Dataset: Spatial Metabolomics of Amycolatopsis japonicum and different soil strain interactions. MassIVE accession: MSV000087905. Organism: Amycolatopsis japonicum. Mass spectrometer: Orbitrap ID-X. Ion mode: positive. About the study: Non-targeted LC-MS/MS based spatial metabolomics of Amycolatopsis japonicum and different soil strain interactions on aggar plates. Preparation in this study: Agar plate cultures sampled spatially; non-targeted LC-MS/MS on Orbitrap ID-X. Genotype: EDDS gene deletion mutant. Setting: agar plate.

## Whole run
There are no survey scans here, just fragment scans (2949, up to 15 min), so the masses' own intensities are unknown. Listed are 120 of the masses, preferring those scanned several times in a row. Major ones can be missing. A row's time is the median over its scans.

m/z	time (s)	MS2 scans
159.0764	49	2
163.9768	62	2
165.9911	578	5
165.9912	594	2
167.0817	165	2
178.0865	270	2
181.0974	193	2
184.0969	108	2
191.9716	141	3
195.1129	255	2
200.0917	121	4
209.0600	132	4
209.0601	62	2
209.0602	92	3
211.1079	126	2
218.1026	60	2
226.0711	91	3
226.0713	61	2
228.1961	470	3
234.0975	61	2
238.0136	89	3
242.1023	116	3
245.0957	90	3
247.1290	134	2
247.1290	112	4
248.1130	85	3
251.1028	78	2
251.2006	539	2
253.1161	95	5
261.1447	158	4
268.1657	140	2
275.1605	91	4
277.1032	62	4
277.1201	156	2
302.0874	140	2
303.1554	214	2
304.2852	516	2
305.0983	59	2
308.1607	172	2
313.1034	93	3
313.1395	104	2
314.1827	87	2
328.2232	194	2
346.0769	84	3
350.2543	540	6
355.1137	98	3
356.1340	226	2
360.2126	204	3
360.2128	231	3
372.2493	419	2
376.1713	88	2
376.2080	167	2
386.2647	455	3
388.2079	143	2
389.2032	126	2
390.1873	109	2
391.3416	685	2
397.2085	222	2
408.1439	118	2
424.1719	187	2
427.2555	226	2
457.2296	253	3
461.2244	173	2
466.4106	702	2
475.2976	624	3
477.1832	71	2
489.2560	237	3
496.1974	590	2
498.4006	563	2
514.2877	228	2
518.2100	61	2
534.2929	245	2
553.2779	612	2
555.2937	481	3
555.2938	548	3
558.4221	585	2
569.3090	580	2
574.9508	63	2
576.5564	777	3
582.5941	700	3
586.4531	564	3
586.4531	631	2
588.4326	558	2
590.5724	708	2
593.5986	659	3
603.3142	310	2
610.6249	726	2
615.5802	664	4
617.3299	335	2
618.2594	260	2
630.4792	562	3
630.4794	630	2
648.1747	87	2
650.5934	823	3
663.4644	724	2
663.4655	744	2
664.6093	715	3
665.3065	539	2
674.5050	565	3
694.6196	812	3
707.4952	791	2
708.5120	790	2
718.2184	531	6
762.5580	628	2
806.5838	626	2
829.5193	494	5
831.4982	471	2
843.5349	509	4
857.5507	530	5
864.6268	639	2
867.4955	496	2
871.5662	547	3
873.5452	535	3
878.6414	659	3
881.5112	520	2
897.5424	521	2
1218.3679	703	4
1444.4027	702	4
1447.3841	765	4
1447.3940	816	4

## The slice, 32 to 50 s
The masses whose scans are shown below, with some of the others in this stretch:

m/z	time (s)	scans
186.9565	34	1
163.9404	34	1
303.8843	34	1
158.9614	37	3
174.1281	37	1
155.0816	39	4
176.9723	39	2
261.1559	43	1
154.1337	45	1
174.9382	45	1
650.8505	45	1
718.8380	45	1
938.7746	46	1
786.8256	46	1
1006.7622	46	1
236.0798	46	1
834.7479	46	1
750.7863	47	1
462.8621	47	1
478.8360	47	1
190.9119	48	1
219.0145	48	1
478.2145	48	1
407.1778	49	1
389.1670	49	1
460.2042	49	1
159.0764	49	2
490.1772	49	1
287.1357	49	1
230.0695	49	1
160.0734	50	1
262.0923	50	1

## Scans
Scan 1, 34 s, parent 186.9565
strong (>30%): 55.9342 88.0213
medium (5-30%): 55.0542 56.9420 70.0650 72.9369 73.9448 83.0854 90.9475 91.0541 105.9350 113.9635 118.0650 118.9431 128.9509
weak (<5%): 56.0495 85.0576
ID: Reads as inorganic or metal-containing ion. Estimated probability 0.80.

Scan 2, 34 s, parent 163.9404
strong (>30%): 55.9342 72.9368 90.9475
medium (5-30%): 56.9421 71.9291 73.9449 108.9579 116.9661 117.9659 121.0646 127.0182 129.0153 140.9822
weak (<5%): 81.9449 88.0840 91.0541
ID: Reads as inorganic or metal-containing ion. Estimated probability 0.80.

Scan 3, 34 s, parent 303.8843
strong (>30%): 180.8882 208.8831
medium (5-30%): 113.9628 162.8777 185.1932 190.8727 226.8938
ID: Reads as inorganic or metal-containing ion. Estimated probability 0.80.

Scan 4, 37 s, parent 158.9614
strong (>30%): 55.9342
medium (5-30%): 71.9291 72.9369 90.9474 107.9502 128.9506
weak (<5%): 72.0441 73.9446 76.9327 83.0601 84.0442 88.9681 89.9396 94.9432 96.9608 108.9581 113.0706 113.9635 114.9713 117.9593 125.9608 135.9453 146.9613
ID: Reads as salt cluster ion. Estimated probability 0.80.

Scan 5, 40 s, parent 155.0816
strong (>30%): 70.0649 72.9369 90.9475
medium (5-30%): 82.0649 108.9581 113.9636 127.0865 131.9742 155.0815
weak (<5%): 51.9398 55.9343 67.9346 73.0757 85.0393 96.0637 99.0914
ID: Best ion formula, uncertain: C7H11N2O2+. Much of the strong signal is not assigned to this ion.

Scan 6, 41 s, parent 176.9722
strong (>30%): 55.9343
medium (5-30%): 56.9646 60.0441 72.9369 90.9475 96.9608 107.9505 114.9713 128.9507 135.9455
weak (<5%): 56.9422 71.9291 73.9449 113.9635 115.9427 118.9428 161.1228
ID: Reads as inorganic or metal-containing ion. Estimated probability 0.80.

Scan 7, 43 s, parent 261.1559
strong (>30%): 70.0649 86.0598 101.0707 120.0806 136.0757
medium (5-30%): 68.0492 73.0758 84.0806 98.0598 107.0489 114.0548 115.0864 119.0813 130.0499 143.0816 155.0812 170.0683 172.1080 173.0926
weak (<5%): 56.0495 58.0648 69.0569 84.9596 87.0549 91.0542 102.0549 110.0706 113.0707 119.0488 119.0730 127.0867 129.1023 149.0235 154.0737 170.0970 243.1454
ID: Best ion formula, uncertain: C10H21N4O4+. The call may need more than this one scan. Estimated probability 0.80.
Peaks:
  m/z 68.0492 C4H6N+
  m/z 70.0649 C4H8N+
  m/z 73.0758 C3H9N2+
  m/z 84.0806 C5H10N+
  m/z 86.0598 C4H8NO+
  m/z 91.0542 C7H7+
  m/z 98.0598 C5H8NO+
  m/z 101.0707 C4H9N2O+
  m/z 107.0489 C7H7O+
  m/z 114.0548 C5H8NO2+
  m/z 115.0864 C5H11N2O+
  m/z 119.0813 C4H11N2O2+
  m/z 120.0806 C8H10N+
  m/z 127.0867 C6H11N2O+
  m/z 129.1023 C6H13N2O+
  m/z 130.0499 C5H8NO3+
  m/z 136.0757 C8H10NO+
  m/z 143.0816 C6H11N2O2+
  m/z 155.0812 C7H11N2O2+
  m/z 172.1080 C7H14N3O2+ (C3H7NO2 lost)
  m/z 173.0926 C7H13N2O3+ (C3H8N2O lost)

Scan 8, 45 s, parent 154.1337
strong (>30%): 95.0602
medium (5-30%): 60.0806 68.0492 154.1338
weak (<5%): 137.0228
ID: Tentatively 2-(1H-imidazol-5-yl)ethyl-trimethylazanium, C[N+](C)(C)CCc1cnc[nH]1 (C8H16N3, [M]+). Estimated probability 0.64.
Peaks:
  m/z 60.0806 C3H10N+ (C5H6N2 lost)
  m/z 68.0492 C4H6N+ (C4H10N2 lost)
  m/z 95.0602 C5H7N2+ (C3H9N lost)
  m/z 154.1338 precursor
Possible structures for C8H16N3 [M]+ (probability):
  2-(1H-imidazol-5-yl)ethyl-trimethylazanium, C[N+](C)(C)CCc1cnc[nH]1 0.64
  not listed 0.36

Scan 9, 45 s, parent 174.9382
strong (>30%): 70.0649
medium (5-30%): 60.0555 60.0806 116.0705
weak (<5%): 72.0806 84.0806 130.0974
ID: No confident match or formula.

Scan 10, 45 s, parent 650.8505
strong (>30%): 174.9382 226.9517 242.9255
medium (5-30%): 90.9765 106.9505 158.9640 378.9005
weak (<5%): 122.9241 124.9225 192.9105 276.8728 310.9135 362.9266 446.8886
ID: Reads as inorganic or metal-containing ion. Estimated probability 0.80.

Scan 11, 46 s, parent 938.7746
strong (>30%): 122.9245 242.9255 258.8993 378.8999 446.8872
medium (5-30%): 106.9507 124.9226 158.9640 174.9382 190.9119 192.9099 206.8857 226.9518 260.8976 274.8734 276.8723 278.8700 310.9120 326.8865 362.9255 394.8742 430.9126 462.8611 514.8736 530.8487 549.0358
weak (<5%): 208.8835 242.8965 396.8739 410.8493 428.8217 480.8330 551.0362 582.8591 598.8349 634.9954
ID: Probably not a sample metabolite as such: salt cluster ion, C13H13O26Na12K2+. Estimated probability 0.73.

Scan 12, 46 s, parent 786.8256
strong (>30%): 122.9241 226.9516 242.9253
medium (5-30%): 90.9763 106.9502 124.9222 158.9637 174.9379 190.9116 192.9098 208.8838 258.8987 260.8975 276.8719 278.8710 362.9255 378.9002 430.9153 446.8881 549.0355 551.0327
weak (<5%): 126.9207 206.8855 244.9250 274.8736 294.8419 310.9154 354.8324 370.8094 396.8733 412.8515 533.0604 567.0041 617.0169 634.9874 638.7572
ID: Probably not a sample metabolite as such: salt cluster ion, C11H7O18F6Na9K+. Estimated probability 0.91.

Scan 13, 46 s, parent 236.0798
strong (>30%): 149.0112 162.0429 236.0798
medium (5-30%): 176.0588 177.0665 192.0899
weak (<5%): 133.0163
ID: Best ion formula, uncertain: C9H15KN3O2+. This ion alone may not settle the call. Estimated probability 0.58.
Peaks:
  m/z 149.0112 C5H6KN2O+ (C4H9NO lost)
  m/z 162.0429 C6H9KN3+ (C3H6O2 lost)
  m/z 176.0588 C7H11KN3+ (C2H4O2 lost)
  m/z 192.0899 C8H15KN3+ (CO2 lost)
  m/z 236.0798 precursor

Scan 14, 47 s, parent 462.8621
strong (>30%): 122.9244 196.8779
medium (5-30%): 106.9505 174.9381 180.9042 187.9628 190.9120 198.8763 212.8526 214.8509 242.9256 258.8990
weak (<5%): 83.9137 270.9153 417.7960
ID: Reads as inorganic or metal-containing ion. This scan alone may not settle the call. Estimated probability 0.78.

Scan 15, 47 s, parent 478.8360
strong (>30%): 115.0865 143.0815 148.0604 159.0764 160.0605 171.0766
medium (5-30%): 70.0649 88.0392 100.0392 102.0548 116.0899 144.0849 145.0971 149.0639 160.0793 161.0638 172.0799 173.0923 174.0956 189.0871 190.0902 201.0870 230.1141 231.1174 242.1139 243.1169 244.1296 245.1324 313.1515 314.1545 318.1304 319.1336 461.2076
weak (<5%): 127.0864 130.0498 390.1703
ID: Reads as inorganic or metal-containing ion. This scan alone may not settle the call. Estimated probability 0.78.

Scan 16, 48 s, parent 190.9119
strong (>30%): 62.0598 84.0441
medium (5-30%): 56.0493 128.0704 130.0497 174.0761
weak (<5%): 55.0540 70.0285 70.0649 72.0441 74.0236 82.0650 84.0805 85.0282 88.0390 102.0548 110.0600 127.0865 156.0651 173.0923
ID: Unassigned.

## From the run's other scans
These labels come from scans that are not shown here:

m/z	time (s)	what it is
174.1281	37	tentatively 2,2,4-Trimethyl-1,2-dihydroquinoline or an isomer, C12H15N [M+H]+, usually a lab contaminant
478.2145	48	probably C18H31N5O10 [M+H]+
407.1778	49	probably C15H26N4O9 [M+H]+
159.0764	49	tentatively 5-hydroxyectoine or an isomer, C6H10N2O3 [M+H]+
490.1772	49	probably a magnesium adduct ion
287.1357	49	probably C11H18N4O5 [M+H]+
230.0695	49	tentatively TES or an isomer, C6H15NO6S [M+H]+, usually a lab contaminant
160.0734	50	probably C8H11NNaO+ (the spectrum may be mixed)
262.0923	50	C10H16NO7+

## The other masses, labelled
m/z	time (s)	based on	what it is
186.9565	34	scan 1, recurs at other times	probably an inorganic or metal-containing ion (perhaps background, or a peak's tail)
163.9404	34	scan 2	probably an inorganic or metal-containing ion
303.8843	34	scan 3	probably an inorganic or metal-containing ion
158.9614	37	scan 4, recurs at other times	probably a salt cluster ion (perhaps background, or a peak's tail)
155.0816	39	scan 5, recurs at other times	tentatively C7H11N2O2+ (the spectrum may be mixed) (perhaps background, or a peak's tail)
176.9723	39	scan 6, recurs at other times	probably an inorganic or metal-containing ion (perhaps background, or a peak's tail)
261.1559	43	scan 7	tentatively C10H21N4O4+
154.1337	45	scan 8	tentatively 2-(1H-imidazol-5-yl)ethyl-trimethylazanium, C8H16N3 [M]+
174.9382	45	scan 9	unlabelled
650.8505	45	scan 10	probably an inorganic or metal-containing ion
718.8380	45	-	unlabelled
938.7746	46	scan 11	probably a salt cluster ion
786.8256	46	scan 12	probably a salt cluster ion
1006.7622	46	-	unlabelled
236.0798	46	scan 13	tentatively C9H15KN3O2+
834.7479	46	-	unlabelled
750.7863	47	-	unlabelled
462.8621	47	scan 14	probably an inorganic or metal-containing ion
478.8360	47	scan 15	probably an inorganic or metal-containing ion
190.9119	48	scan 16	unlabelled
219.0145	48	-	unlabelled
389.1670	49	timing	probably [M+H-H2O]+ of the molecule that gives 407.1778 (C15H26N4O9)
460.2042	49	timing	probably [M+H-H2O]+ of the molecule that gives 478.2145 (C18H31N5O10)

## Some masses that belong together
- At 48 s, 2 masses probably come from one molecule, C18H31N5O10: 478.2145 [M+H]+ and 460.2042 [M+H-H2O]+.
- At 49 s, 2 masses probably come from one molecule, C15H26N4O9: 407.1778 [M+H]+ and 389.1670 [M+H-H2O]+.